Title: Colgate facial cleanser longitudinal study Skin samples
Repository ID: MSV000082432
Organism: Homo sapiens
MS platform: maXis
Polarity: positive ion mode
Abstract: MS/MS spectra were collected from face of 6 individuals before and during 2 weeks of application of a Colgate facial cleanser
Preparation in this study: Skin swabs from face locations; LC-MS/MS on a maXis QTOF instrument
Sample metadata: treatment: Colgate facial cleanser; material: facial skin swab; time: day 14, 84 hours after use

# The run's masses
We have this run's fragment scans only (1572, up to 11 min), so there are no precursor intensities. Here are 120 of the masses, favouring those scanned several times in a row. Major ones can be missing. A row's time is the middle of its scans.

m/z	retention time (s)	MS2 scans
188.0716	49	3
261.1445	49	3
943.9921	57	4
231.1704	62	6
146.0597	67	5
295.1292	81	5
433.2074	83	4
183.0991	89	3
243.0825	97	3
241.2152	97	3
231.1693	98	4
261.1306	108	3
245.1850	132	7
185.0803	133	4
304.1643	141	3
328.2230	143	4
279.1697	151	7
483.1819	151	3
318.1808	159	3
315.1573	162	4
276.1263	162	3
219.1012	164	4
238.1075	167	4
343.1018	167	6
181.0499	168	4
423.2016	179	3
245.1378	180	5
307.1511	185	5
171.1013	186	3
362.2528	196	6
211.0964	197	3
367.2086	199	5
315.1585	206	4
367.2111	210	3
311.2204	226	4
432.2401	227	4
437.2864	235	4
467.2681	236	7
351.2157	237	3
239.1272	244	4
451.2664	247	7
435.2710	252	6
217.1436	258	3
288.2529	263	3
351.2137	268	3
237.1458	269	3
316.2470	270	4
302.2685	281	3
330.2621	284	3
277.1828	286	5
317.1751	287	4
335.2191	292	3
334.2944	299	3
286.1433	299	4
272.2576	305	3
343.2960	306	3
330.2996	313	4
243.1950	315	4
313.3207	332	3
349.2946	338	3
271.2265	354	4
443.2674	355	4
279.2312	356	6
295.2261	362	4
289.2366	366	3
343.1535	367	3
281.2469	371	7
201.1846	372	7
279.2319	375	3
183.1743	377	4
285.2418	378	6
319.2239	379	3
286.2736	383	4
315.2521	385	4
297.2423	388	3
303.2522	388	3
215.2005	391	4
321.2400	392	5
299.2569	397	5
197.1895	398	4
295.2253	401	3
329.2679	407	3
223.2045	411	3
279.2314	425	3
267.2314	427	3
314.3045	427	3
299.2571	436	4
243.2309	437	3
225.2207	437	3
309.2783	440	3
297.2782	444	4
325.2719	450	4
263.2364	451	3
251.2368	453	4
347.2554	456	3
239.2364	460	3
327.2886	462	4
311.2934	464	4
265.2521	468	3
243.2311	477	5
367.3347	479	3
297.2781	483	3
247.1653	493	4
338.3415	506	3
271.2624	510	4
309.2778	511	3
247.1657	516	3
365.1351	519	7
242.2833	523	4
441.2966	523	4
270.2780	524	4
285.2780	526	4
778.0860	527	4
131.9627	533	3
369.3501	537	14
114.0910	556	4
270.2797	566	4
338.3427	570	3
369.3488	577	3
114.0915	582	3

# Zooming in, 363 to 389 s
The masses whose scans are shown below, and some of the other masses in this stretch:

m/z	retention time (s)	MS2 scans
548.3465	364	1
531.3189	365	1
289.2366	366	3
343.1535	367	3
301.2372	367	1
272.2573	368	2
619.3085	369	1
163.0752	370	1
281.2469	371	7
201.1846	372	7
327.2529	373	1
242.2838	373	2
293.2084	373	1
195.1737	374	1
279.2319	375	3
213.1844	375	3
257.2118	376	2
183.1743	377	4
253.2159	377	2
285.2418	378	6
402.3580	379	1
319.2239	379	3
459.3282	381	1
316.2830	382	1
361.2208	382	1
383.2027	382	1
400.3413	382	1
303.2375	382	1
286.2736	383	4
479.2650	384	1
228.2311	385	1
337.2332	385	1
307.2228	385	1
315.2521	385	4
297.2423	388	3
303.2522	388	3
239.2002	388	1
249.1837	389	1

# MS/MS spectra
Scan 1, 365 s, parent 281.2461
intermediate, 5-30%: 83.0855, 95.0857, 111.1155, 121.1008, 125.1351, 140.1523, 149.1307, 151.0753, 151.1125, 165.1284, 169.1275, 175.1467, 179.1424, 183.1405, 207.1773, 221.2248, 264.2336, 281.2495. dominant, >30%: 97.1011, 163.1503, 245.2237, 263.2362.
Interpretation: Composition C18H33O2+; not identified further. Confidence 1.00. Likely class: Fatty Acyls.
Assigned peaks:
83.0855 C6H11+
95.0857 C7H11+
97.1011 C7H13+
111.1155 C8H15+
121.1008 C9H13+
151.1125 C10H15O+
165.1284 C11H17O+
179.1424 C12H19O+
221.2248 C16H29+ loss of C2H4O2
263.2362 C18H31O+ loss of H2O
281.2495 precursor

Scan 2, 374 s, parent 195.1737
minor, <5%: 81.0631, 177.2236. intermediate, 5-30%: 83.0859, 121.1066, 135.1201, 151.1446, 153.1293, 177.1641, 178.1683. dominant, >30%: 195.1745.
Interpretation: C13H23O+; most likely C13H22O as [M+H]+. No structure assigned.

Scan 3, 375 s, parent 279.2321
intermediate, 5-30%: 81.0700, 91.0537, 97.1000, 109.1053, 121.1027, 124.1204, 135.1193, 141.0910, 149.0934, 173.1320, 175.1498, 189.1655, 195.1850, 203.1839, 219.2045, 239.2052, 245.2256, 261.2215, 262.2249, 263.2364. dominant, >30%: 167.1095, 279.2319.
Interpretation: Composition C18H31O2+; not identified further.

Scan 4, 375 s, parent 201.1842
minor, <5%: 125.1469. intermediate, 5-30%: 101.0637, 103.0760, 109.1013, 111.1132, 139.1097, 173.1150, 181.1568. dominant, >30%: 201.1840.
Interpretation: C12H25O2+; most likely C12H24O2 as [M+H]+. No structure assigned.

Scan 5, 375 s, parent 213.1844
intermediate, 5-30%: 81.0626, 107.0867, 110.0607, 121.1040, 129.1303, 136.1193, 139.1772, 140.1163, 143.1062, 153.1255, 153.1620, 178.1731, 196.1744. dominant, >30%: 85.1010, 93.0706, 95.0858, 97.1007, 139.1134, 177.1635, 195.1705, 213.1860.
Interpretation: C13H25O2+; most likely C13H24O2 as [M+H]+. No structure assigned.

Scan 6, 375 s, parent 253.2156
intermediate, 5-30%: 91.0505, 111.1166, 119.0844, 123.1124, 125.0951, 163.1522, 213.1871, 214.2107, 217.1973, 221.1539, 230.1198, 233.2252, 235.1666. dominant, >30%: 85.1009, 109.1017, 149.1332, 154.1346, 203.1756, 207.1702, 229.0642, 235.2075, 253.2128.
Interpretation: Low-mass fragments fit 149.1332 C11H17+, 111.1166 C8H15+, 109.1017 C8H13+, 85.1009 C6H13+. No formula scored well. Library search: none.

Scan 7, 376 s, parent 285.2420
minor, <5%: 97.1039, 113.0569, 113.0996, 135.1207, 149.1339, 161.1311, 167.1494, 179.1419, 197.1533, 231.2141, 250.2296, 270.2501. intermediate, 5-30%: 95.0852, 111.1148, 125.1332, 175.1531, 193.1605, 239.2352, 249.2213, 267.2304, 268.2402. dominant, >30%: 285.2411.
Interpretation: Composition C17H33O3+; not identified further.

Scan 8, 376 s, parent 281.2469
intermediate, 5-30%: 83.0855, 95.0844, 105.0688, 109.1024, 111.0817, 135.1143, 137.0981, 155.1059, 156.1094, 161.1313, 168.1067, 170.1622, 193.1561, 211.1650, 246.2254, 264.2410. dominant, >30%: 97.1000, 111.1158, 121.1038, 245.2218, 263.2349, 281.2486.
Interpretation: Composition C18H33O2+; not identified further. This scan alone may not settle the call. Confidence 0.98.
Assigned peaks:
83.0855 C6H11+
95.0844 C7H11+
97.1000 C7H13+
105.0688 C8H9+
109.1024 C8H13+
111.0817 C7H11O+
111.1158 C8H15+
155.1059 C9H15O2+
263.2349 C18H31O+ loss of H2O
281.2486 precursor

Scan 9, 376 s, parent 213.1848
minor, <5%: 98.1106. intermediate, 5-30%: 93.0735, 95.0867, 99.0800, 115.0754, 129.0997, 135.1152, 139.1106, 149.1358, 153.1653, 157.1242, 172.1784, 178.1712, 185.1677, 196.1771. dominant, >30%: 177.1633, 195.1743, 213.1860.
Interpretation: C13H25O2+; most likely C13H24O2 as [M+H]+. No structure assigned. Confidence 0.79. Likely class: Lactones.
Assigned peaks:
95.0867 C7H11+
99.0800 C6H11O+
115.0754 C6H11O2+ loss of C7H14
139.1106 C9H15O+ loss of C4H10O
177.1633 C13H21+ loss of 2 H2O
195.1743 C13H23O+ loss of H2O
213.1860 precursor
Structure candidates for C13H24O2 [M+H]+, most likely first:
delta-Tridecalactone, CCCCCCCCC1CCCC(=O)O1: 6%
8-hexyloxocan-2-one, CCCCCCC1CCCCCC(=O)O1: 5%
5-nonyloxolan-2-one, CCCCCCCCCC1CCC(=O)O1: 4%
6-hexyl-5,5-dimethyloxan-2-one, CCCCCCC1OC(=O)CCC1(C)C: 3%
none of these: 82%

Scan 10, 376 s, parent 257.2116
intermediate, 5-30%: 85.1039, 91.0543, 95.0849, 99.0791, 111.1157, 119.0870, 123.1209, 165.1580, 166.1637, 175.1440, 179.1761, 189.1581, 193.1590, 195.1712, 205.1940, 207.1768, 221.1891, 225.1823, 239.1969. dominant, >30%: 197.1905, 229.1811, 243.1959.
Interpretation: Tentative composition C15H29O3+. Confidence 0.84.
Assigned peaks:
91.0543 C7H7+
95.0849 C7H11+
99.0791 C6H11O+
111.1157 C8H15+
193.1590 C13H21O+
197.1905 C13H25O+ loss of C2H4O2
221.1891 C15H25O+ loss of 2 H2O
229.1811 C13H25O3+ loss of C2H4
243.1959 C14H27O3+ loss of CH2
Structure candidates for C15H28O3 [M+H]+, most likely first:
Methyl 13-oxotetradecanoate, COC(=O)CCCCCCCCCCCC(C)=O: 5%
Lyngbic acid, CCCCCCCC(CC=CCCC(=O)O)OC: 4%
Tetradecanoic acid, 7-oxo-, methyl ester, CCCCCCCC(=O)CCCCCC(=O)OC: 3%
none of these: 88%

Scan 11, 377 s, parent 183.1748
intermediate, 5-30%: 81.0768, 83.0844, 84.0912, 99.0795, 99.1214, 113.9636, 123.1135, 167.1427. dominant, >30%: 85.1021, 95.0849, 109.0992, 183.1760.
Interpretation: Composition C12H23O+; not identified further. This scan alone may not settle the call.

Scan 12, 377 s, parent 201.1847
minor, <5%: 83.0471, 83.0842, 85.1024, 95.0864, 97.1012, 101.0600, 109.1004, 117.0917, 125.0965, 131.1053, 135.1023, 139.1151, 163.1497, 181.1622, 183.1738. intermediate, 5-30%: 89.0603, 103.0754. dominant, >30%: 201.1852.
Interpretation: Composition C12H25O2+; not identified further. Confidence 1.00. Likely class: Fatty Acyls.
Assigned peaks:
85.1024 C6H13+
95.0864 C7H11+
97.1012 C7H13+
101.0600 C5H9O2+
103.0754 C5H11O2+ loss of C7H14
109.1004 C8H13+
117.0917 C6H13O2+ loss of C6H12
131.1053 C7H15O2+ loss of C5H10
183.1738 C12H23O+ loss of H2O
201.1852 precursor

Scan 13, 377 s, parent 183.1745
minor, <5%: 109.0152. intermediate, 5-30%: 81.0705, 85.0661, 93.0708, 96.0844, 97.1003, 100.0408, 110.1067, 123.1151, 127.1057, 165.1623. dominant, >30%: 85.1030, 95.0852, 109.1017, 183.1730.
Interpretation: [M+H-H2O]+ of C12H24O2; a weak lead is Dodecanoic acid, CCCCCCCCCCCC(=O)O or something close to it. Confidence 0.62.
Assigned peaks:
81.0705 C6H9+
93.0708 C7H9+
95.0852 C7H11+ loss of C5H12O
97.1003 C7H13+ loss of C5H10O
109.1017 C8H13+ loss of C4H10O
183.1730 precursor

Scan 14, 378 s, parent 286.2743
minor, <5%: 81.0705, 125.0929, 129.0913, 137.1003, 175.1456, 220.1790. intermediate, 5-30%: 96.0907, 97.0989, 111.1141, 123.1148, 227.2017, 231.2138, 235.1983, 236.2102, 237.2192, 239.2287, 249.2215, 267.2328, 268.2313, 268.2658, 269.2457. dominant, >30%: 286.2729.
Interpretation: Tentative composition C17H36NO2+.

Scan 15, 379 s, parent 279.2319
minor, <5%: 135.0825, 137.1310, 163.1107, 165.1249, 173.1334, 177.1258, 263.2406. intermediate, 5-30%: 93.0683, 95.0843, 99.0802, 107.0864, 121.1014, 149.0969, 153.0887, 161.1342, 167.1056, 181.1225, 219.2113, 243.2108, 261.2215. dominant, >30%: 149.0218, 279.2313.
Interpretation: Composition C18H31O2+; not identified further. Confidence 1.00.
Assigned peaks:
95.0843 C7H11+
99.0802 C6H11O+
107.0864 C8H11+
121.1014 C9H13+
149.0969 C10H13O+
163.1107 C11H15O+
167.1056 C10H15O2+
181.1225 C11H17O2+ loss of C7H14
219.2113 C16H27+ loss of C2H4O2
243.2108 C18H27+ loss of 2 H2O
261.2215 C18H29O+ loss of H2O
279.2313 precursor

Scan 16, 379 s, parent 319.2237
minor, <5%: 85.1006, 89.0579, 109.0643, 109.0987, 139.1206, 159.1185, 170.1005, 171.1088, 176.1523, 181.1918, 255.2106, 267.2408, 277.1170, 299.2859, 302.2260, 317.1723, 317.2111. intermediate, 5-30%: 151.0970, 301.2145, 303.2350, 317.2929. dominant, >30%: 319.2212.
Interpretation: Neutral losses: H2O to 301.2145. Low-mass fragments fit 85.1006 C6H13+. No formula scored well. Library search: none.

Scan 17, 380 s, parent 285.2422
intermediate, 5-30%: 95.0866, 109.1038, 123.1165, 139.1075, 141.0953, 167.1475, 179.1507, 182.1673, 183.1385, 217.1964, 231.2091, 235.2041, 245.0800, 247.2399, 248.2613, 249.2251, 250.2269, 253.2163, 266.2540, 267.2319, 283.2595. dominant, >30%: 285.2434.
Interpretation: Tentative composition C17H33O3+.

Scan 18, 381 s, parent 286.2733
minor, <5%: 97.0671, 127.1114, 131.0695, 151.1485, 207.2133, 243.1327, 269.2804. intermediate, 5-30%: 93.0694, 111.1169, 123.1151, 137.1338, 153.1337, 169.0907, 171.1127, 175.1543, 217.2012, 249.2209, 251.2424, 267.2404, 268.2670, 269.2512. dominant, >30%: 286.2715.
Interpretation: Composition C17H36NO2+; not identified further.

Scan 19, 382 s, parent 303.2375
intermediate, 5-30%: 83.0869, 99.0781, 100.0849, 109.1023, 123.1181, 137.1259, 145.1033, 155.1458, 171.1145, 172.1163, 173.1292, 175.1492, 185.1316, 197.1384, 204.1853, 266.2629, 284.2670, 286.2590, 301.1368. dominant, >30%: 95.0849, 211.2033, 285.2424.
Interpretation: No formula scored well. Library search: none.

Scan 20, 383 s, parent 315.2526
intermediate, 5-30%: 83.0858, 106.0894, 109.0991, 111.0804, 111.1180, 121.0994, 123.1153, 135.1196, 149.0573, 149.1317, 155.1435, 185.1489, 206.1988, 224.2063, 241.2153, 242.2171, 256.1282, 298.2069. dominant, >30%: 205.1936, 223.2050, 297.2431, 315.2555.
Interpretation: A weak lead: MG 15:1, C18H34O4, [M+H]+. Confidence 0.58.
Assigned peaks:
83.0858 C6H11+
111.0804 C7H11O+
111.1180 C8H15+
149.1317 C11H17+
155.1435 C10H19O+
205.1936 C15H25+
223.2050 C15H27O+ loss of C3H8O3
241.2153 C15H29O2+ loss of C3H6O2
297.2431 C18H33O3+ loss of H2O
315.2555 precursor

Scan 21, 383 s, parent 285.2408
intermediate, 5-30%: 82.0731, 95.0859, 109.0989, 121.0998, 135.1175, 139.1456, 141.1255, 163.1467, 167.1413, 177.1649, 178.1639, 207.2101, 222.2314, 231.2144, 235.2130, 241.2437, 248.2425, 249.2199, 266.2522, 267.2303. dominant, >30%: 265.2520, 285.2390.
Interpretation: Neutral losses: H2O to 267.2303, 2 H2O to 249.2199. Low-mass fragments fit 95.0859 C7H11+. No formula scored well. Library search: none.

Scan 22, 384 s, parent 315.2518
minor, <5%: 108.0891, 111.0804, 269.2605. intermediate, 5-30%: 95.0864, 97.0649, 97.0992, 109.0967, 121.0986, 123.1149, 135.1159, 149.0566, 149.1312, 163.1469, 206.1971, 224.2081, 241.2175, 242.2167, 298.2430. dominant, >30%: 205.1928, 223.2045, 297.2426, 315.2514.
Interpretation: C18H35O4+; most likely C18H34O4 as [M+H]+. No structure assigned. Confidence 0.94. Likely class: Glycerolipids.
Assigned peaks:
95.0864 C7H11+
97.0649 C6H9O+
111.0804 C7H11O+
135.1159 C10H15+
149.1312 C11H17+
163.1469 C12H19+
223.2045 C15H27O+ loss of C3H8O3
241.2175 C15H29O2+ loss of C3H6O2
297.2426 C18H33O3+ loss of H2O
315.2514 precursor

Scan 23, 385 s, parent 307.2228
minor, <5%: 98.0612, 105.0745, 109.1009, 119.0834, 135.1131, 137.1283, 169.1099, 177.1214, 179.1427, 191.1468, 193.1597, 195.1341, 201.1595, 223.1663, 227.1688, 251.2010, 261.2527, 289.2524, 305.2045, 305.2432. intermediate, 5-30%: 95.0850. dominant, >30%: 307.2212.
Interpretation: Low-mass fragments fit 109.1009 C8H13+, 98.0612 C5H8NO+. No formula scored well. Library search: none.

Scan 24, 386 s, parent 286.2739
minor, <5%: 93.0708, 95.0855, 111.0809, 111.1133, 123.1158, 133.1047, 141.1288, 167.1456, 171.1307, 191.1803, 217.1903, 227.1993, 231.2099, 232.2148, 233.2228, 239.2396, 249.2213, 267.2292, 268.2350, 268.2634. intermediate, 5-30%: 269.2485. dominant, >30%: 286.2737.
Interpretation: C17H36NO2+; most likely C17H35NO2 as [M+H]+. No structure assigned.

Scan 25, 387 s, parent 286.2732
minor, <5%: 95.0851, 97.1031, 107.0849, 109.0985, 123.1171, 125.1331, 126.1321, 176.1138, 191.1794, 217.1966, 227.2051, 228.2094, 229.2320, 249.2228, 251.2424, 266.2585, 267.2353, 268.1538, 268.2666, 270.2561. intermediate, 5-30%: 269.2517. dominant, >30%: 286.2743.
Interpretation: Composition C17H36NO2+; not identified further.

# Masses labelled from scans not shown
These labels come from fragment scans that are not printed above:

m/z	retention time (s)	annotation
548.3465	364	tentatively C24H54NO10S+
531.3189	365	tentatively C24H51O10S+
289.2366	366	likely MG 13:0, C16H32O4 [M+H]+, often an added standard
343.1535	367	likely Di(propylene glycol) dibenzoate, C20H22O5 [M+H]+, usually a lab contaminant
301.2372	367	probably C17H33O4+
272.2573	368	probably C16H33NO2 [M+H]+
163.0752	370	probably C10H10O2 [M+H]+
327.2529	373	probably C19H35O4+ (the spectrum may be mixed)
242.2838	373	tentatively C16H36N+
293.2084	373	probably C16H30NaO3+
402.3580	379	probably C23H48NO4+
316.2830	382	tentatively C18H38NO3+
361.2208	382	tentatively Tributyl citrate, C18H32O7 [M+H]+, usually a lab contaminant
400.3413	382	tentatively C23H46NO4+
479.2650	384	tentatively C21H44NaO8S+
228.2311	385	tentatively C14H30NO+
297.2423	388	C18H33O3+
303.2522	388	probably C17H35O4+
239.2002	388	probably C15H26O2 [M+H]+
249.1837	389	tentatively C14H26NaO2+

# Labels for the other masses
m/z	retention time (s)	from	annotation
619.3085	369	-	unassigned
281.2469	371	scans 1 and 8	C18H33O2+
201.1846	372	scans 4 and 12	probably C12H24O2 [M+H]+
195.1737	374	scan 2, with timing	probably [M+H-H2O]+ of the molecule that gives 213.1844 (C13H24O2)
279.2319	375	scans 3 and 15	probably C18H31O2+
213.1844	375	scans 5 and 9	probably C13H24O2 [M+H]+
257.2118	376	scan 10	tentatively C15H29O3+
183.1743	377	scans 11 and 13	tentatively Dodecanoic acid or an isomer, C12H24O2 [M+H-H2O]+
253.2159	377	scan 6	unassigned
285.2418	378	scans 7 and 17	probably C17H33O3+
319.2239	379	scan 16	unassigned
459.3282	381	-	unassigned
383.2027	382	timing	probably [M+Na]+ of the molecule that gives 361.2208 (tentatively Tributyl citrate), usually a lab contaminant
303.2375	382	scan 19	unassigned
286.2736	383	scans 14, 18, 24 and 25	probably C17H35NO2 [M+H]+
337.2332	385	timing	probably [M+Na]+ of the molecule that gives 315.2521 (tentatively MG 15:1)
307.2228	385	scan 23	unassigned
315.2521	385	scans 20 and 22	tentatively MG 15:1, C18H34O4 [M+H]+

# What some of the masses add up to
- At 375 s, 2 masses probably come from one molecule, C13H24O2: 213.1844 [M+H]+ and 195.1737 [M+H-H2O]+.
- At 382 s, 2 masses probably come from one molecule, tentatively Tributyl citrate (C18H32O7), usually a lab contaminant: 361.2208 [M+H]+ and 383.2027 [M+Na]+.
- At 385 s, 2 masses probably come from one molecule, tentatively MG 15:1 (C18H34O4): 315.2521 [M+H]+ and 337.2332 [M+Na]+.